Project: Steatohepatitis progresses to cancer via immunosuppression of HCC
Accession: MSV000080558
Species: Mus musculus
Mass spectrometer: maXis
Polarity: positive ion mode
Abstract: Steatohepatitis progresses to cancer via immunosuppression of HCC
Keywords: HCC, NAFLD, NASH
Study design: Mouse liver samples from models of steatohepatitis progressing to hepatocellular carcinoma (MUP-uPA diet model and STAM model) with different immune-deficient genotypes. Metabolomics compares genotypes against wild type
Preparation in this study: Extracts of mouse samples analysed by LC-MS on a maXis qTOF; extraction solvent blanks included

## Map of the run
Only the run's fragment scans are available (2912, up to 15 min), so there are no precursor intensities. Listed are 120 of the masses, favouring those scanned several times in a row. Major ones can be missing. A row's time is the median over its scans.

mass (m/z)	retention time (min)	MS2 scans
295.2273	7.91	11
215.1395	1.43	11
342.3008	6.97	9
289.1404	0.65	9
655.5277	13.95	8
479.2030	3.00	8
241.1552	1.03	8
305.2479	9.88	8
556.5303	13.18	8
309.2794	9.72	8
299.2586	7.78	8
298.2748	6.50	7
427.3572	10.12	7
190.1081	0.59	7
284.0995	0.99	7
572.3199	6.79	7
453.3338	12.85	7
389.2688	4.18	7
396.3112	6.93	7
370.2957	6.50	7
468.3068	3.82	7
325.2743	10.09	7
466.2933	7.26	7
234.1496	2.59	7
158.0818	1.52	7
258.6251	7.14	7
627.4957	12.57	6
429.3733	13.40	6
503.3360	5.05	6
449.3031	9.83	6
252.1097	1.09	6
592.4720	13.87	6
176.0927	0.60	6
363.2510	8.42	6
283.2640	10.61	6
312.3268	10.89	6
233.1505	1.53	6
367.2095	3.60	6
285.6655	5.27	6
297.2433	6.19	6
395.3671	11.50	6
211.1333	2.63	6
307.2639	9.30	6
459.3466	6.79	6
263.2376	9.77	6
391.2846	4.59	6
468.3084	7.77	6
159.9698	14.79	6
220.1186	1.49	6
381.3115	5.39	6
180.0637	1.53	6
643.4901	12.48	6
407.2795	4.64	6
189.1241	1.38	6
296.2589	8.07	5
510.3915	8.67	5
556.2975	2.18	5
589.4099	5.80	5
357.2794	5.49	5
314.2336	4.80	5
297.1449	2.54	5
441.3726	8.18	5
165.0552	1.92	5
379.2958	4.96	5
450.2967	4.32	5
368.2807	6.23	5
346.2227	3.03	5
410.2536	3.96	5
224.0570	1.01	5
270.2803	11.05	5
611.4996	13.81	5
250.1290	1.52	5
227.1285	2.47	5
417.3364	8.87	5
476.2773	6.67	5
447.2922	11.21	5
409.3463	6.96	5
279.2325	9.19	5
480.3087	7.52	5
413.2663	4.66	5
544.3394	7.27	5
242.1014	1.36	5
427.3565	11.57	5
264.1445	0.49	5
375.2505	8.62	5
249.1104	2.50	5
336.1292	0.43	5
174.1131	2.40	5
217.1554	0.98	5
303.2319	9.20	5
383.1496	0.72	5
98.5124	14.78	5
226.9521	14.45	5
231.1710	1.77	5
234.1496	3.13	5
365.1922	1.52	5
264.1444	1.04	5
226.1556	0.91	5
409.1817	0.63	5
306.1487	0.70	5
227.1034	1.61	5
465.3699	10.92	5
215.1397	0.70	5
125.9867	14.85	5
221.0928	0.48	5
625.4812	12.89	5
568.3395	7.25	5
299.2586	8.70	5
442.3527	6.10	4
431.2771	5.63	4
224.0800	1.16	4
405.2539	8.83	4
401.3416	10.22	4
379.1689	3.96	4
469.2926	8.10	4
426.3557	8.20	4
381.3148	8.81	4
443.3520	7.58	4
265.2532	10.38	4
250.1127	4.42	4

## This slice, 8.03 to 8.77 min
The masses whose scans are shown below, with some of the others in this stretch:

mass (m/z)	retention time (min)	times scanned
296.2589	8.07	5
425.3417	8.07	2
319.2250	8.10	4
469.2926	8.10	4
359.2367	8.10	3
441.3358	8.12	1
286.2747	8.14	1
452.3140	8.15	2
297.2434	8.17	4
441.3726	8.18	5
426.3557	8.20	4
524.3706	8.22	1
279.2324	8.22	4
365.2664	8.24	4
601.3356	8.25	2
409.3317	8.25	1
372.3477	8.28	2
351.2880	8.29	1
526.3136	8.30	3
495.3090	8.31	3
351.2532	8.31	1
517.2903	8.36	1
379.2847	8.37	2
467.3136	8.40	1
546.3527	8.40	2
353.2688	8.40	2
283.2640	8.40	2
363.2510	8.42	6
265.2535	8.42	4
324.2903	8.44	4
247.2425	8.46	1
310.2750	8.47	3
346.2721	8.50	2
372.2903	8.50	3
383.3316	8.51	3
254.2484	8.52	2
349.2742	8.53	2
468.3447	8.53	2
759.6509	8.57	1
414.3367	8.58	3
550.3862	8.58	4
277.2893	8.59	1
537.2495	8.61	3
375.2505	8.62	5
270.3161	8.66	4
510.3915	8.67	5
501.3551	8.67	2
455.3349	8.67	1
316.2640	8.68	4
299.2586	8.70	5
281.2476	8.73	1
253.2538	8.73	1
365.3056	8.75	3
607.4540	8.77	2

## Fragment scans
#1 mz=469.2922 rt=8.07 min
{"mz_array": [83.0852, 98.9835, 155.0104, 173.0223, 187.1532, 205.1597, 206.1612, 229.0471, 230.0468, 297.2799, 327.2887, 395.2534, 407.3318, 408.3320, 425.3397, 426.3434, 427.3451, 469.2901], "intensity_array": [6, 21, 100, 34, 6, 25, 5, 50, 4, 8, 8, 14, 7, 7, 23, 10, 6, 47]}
A weak lead: LPG O-16:1, C22H45O8P, [M+H]+. (p = 0.59).
Annotated peaks:
  83.0852 C6H11+
  98.9835 H4O4P+
  155.0104 C3H8O5P+
  205.1597 C14H21O+
  229.0471 C6H14O7P+
  297.2799 C19H37O2+
  327.2887 C20H39O3+
  395.2534 C19H40O6P+ (C3H6O2 lost)
  469.2901 precursor

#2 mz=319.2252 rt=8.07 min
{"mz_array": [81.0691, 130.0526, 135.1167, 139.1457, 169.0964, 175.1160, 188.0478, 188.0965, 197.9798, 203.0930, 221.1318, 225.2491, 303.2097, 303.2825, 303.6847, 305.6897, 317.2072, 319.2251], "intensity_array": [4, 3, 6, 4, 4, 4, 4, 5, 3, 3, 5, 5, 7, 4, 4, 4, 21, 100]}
Best ion formula, uncertain: C20H31O3+. This scan alone may not settle the call.

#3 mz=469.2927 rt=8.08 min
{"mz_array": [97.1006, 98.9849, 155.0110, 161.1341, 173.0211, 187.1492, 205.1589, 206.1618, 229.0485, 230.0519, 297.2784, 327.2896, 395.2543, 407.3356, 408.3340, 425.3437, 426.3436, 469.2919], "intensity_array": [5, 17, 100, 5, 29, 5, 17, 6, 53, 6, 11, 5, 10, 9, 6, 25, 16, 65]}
A weak lead: LPG O-16:1, C22H45O8P, [M+H]+. (p = 0.59).
Annotated peaks:
  97.1006 C7H13+
  98.9849 H4O4P+
  155.0110 C3H8O5P+
  173.0211 C3H10O6P+
  187.1492 C14H19+
  205.1589 C14H21O+
  297.2784 C19H37O2+
  327.2896 C20H39O3+
  395.2543 C19H40O6P+ (C3H6O2 lost)
  469.2919 precursor

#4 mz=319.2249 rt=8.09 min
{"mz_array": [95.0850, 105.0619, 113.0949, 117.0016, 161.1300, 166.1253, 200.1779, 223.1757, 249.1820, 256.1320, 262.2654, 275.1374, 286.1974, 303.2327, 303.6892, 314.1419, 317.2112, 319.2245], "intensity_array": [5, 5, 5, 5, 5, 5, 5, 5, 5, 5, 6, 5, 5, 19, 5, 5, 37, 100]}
Best ion formula, uncertain: C20H31O3+. This scan alone may not settle the call.

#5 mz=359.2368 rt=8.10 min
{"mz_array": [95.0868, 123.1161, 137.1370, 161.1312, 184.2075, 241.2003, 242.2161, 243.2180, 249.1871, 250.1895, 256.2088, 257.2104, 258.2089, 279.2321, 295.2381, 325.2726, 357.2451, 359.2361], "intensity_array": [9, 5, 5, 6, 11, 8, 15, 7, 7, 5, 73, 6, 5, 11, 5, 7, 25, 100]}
By mass alone: 95.0868 C7H11+.

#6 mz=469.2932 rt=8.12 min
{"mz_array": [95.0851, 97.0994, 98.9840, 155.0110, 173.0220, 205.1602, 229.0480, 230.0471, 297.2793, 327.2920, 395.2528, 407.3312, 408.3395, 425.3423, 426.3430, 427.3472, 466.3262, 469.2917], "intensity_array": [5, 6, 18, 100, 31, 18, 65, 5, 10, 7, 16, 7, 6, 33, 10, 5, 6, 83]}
A weak lead: LPG O-16:1, C22H45O8P, [M+H]+. (p = 0.59).
Annotated peaks:
  95.0851 C7H11+
  98.9840 H4O4P+
  155.0110 C3H8O5P+
  173.0220 C3H10O6P+
  205.1602 C14H21O+
  229.0480 C6H14O7P+
  297.2793 C19H37O2+
  327.2920 C20H39O3+
  469.2917 precursor

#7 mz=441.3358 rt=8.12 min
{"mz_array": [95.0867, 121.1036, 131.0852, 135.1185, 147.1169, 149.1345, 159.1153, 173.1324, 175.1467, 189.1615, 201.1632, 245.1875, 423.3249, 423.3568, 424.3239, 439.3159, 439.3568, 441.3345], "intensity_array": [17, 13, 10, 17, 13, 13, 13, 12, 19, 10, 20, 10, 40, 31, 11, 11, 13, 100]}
Composition C29H45O3+; not identified further.

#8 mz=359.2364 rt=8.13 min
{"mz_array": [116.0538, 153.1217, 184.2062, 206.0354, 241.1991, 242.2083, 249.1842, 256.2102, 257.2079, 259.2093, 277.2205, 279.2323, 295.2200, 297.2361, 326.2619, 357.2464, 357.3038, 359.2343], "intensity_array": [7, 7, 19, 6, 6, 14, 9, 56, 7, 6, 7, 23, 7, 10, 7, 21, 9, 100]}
Losses from the precursor: CH2O2 + H2O to 295.2200.

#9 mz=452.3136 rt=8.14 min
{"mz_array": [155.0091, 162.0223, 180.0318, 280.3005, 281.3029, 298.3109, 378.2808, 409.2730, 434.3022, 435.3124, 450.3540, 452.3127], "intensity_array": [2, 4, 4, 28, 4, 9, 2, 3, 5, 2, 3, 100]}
Ion C22H47NO6P+, likely [M+H]+ of C22H46NO6P; structure open. (p = 0.90).
Annotated peaks:
  280.3005 C19H38N+
  298.3109 C19H40NO+
  409.2730 C20H42O6P+ (C2H5N lost)
  434.3022 C22H45NO5P+ (H2O lost)
  452.3127 precursor

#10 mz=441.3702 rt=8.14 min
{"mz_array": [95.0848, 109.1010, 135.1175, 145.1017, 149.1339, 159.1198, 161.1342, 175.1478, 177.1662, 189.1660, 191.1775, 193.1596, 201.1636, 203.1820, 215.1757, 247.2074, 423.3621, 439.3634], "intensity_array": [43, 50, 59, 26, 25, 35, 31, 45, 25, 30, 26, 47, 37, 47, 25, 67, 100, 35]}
Best ion formula, uncertain: C30H49O2+.

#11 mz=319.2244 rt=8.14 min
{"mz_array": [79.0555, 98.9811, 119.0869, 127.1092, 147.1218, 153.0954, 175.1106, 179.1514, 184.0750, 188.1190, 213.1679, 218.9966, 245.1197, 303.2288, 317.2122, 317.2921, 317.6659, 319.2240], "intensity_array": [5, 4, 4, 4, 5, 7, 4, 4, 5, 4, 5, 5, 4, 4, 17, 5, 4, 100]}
By mass alone: 119.0869 C9H11+, 79.0555 C6H7+.

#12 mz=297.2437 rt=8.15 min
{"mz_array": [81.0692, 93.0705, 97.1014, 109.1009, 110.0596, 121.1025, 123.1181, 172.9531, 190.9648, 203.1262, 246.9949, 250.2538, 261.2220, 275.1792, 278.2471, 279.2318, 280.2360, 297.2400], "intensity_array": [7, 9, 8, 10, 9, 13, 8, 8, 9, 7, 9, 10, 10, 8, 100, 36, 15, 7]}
Best ion formula, uncertain: C18H33O3+. Much of the strong signal is not assigned to this ion.

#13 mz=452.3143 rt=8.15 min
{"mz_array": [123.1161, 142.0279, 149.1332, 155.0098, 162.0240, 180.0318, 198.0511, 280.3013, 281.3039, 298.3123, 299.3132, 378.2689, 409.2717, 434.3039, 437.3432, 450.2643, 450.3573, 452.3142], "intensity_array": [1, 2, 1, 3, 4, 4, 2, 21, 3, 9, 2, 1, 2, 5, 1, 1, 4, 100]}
Ion C22H47NO6P+, likely [M+H]+ of C22H46NO6P; structure open. (p = 0.88).
Annotated peaks:
  123.1161 C9H15+
  149.1332 C11H17+
  155.0098 C3H8O5P+
  280.3013 C19H38N+
  298.3123 C19H40NO+
  409.2717 C20H42O6P+ (C2H5N lost)
  434.3039 C22H45NO5P+ (H2O lost)
  452.3142 precursor

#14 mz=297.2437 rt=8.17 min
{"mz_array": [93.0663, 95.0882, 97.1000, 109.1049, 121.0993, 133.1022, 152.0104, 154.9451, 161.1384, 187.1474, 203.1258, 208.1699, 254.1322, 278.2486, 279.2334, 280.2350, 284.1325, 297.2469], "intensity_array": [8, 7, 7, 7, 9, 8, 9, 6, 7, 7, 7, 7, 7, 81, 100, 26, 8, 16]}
Composition C18H33O3+; not identified further.

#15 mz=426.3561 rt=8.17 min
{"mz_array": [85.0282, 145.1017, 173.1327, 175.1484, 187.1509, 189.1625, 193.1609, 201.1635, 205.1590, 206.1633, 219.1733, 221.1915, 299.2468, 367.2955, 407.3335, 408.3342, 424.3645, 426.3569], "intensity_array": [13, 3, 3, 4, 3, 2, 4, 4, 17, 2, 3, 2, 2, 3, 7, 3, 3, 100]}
Composition C25H48NO4+; not identified further. (p = 0.94). Class: Fatty Acyls. This scan alone may not settle the call.
Annotated peaks:
  85.0282 C4H5O2+
  145.1017 C11H13+
  173.1327 C13H17+
  175.1484 C13H19+
  201.1635 C15H21+
  205.1590 C14H21O+
  219.1733 C15H23O+
  221.1915 C15H25O+
  426.3569 precursor

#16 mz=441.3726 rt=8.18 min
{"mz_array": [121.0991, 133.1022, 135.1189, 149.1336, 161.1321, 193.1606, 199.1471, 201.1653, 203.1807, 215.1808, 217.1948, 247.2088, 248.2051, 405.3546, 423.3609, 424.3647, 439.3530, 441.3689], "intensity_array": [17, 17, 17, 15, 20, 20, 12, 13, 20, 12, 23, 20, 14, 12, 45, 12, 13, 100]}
Losses from the precursor: H2O to 423.3609. Formula candidates: C30H49O2+ 0.93. Assuming C30H49O2+: fragments: 423.3609 C30H47O+, 405.3546 C30H45+, 217.1948 C16H25+, 215.1808 C16H23+, 203.1807 C15H23+, 201.1653 C15H21+, 199.1471 C15H19+, 161.1321 C12H17+, 149.1336 C11H17+, 133.1022 C10H13+.

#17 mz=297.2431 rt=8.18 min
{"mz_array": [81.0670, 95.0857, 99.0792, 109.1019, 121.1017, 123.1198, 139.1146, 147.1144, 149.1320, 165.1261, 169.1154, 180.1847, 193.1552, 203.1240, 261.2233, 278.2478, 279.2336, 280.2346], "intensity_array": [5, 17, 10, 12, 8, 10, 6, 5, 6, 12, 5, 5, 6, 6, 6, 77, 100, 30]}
Composition C18H33O3+; not identified further.

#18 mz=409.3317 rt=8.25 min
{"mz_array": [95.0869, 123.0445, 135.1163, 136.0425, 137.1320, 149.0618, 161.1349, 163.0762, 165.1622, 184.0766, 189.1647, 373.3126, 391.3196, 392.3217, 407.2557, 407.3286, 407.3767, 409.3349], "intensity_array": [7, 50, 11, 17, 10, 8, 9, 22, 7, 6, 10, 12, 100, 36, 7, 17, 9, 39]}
Composition C25H45O4+; not identified further. (p = 0.96).
Annotated peaks:
  95.0869 C7H11+
  123.0445 C7H7O2+
  135.1163 C10H15+
  137.1320 C10H17+
  163.0762 C10H11O2+
  189.1647 C14H21+
  373.3126 C25H41O2+ (2 H2O lost)
  391.3196 C25H43O3+ (H2O lost)
  409.3349 precursor

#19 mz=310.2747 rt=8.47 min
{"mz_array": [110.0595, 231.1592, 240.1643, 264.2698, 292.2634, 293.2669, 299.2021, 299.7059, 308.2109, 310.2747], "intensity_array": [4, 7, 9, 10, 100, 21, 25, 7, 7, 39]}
Composition C19H36NO2+; not identified further. (p = 0.94).
Annotated peaks:
  110.0595 C6H8NO+
  264.2698 C18H34N+ (CH2O2 lost)
  292.2634 C19H34NO+ (H2O lost)
  310.2747 precursor

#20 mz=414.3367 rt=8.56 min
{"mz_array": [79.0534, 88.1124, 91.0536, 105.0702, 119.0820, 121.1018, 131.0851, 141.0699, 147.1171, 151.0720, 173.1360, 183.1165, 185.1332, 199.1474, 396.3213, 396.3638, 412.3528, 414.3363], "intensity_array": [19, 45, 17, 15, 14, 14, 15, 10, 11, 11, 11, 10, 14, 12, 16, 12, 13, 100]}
Composition C27H44NO2+; not identified further. (p = 0.96).
Annotated peaks:
  79.0534 C6H7+
  88.1124 C5H14N+
  91.0536 C7H7+
  105.0702 C8H9+
  121.1018 C9H13+
  131.0851 C10H11+
  141.0699 C11H9+
  147.1171 C11H15+
  183.1165 C14H15+
  185.1332 C14H17+
  199.1474 C15H19+
  414.3363 precursor

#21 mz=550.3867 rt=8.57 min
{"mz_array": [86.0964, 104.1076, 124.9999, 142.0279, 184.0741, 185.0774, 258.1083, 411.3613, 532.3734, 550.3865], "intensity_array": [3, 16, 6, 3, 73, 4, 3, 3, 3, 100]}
Fragments are those of a lysophosphatidylcholine. Mass fits LPC 20:1, C28H56NO7P, as [M+H]+. The chain is known only by its carbons and double bonds.
Annotated peaks:
  86.0964 C5H12N+
  104.1076 C5H14NO+
  124.9999 C2H6O4P+
  184.0741 C5H15NO4P+
  532.3734 C28H55NO6P+ (H2O lost)
  550.3865 precursor

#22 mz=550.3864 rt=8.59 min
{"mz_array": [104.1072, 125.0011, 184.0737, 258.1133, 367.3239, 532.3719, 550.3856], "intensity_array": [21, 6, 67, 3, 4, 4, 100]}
Level 3: LPC 20:1 | C28H56NO7P | [M+H]+. The chain is known only by its carbons and double bonds.
Annotated peaks:
  104.1072 C5H14NO+
  125.0011 C2H6O4P+
  184.0737 C5H15NO4P+
  550.3856 precursor

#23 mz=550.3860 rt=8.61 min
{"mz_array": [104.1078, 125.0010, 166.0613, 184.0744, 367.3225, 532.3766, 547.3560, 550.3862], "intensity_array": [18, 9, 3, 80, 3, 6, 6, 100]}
Fragments are those of a lysophosphatidylcholine. Mass fits LPC 20:1, C28H56NO7P, as [M+H]+.
Annotated peaks:
  104.1078 C5H14NO+
  125.0010 C2H6O4P+
  184.0744 C5H15NO4P+
  367.3225 C23H43O3+
  532.3766 C28H55NO6P+ (H2O lost)
  550.3862 precursor

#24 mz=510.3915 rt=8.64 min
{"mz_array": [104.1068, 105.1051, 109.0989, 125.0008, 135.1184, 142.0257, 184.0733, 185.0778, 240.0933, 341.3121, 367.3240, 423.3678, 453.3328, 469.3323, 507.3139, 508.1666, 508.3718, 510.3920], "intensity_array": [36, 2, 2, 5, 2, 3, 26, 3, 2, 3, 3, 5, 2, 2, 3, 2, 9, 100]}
C26H56NO6P, [M+H]+: LPC O-18:0 or an isomer (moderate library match). The spectrum gives chain length, not branching or attachment site. (ether lysophosphatidylcholine).
Annotated peaks:
  104.1068 C5H14NO+
  125.0008 C2H6O4P+
  184.0733 C5H15NO4P+
  510.3920 precursor

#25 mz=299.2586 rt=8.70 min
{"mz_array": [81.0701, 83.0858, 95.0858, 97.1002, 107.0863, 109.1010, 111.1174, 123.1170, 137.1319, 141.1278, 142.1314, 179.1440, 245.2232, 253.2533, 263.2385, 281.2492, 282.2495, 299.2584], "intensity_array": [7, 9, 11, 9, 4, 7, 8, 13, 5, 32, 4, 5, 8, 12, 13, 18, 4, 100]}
Composition C18H35O3+; not identified further. (p = 1.00). Class: Fatty Acyls.
Annotated peaks:
  81.0701 C6H9+
  83.0858 C6H11+
  95.0858 C7H11+
  97.1002 C7H13+
  107.0863 C8H11+
  109.1010 C8H13+
  111.1174 C8H15+
  123.1170 C9H15+
  137.1319 C10H17+
  141.1278 C9H17O+
  253.2533 C17H33O+ (CH2O2 lost)
  263.2385 C18H31O+ (2 H2O lost)
  281.2492 C18H33O2+ (H2O lost)
  299.2584 precursor

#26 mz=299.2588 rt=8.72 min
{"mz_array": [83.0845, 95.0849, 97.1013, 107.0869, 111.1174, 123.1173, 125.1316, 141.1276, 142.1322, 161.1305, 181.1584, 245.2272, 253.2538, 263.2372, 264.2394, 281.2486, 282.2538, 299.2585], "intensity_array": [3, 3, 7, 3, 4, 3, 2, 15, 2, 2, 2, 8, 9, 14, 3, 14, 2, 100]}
Composition C18H35O3+; not identified further. (p = 1.00). Class: Fatty Acyls.
Annotated peaks:
  83.0845 C6H11+
  95.0849 C7H11+
  97.1013 C7H13+
  107.0869 C8H11+
  111.1174 C8H15+
  123.1173 C9H15+
  125.1316 C9H17+
  141.1276 C9H17O+
  181.1584 C12H21O+
  245.2272 C18H29+ (3 H2O lost)
  253.2538 C17H33O+ (CH2O2 lost)
  263.2372 C18H31O+ (2 H2O lost)
  281.2486 C18H33O2+ (H2O lost)
  299.2585 precursor

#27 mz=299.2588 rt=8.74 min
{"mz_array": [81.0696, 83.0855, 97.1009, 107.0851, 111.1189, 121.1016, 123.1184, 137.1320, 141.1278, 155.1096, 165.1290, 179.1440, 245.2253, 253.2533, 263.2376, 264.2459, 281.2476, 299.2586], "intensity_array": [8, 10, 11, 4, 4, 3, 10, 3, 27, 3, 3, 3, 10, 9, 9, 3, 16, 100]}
Composition C18H35O3+; not identified further. (p = 1.00).
Annotated peaks:
  81.0696 C6H9+
  83.0855 C6H11+
  97.1009 C7H13+
  107.0851 C8H11+
  121.1016 C9H13+
  137.1320 C10H17+
  141.1278 C9H17O+
  245.2253 C18H29+ (3 H2O lost)
  253.2533 C17H33O+ (CH2O2 lost)
  263.2376 C18H31O+ (2 H2O lost)
  281.2476 C18H33O2+ (H2O lost)
  299.2586 precursor

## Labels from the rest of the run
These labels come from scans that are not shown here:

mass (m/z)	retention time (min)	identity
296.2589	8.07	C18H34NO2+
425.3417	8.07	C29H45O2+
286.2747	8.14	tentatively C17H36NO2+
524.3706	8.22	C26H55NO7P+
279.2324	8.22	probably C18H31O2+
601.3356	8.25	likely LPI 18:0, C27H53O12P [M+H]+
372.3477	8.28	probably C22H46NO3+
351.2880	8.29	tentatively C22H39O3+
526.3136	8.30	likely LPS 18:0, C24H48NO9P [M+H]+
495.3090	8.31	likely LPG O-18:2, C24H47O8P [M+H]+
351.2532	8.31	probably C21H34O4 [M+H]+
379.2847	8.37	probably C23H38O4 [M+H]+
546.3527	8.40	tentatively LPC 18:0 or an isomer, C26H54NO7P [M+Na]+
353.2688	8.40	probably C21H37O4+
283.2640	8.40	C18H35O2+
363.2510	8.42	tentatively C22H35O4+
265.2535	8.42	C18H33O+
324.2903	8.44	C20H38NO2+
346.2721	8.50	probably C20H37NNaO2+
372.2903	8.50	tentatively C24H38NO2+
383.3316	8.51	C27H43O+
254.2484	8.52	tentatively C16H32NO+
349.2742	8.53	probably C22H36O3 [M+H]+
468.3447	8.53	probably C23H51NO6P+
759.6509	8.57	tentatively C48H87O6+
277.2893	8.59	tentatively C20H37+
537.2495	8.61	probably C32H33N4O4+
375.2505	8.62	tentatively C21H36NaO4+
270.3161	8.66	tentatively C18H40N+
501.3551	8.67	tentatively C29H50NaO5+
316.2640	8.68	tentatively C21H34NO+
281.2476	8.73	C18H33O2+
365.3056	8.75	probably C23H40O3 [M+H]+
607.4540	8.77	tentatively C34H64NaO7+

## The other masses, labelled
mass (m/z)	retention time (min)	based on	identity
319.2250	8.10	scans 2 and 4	tentatively C20H31O3+
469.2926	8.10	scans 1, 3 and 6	tentatively LPG O-16:1, C22H45O8P [M+H]+
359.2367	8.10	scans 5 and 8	no label
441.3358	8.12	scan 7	probably C29H45O3+
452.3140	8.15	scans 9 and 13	probably C22H46NO6P [M+H]+
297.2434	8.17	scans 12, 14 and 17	tentatively C18H33O3+ (the spectrum may be mixed)
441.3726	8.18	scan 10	tentatively C30H49O2+
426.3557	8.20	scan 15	probably C25H48NO4+
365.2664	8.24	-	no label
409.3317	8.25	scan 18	C25H45O4+
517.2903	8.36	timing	probably [M+Na]+ of the molecule that gives 495.3090 (likely LPG O-18:2)
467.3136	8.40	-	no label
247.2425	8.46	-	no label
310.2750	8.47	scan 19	C19H36NO2+
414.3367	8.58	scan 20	C27H44NO2+
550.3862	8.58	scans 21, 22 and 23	LPC 20:1, C28H56NO7P [M+H]+
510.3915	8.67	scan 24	tentatively LPC O-18:0 or an isomer, C26H56NO6P [M+H]+
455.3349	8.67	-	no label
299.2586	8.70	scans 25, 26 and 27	C18H35O3+
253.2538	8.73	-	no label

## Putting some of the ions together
- At 8.31 min, 2 masses probably come from one molecule, likely LPG O-18:2 (C24H47O8P): 495.3090 [M+H]+ and 517.2903 [M+Na]+.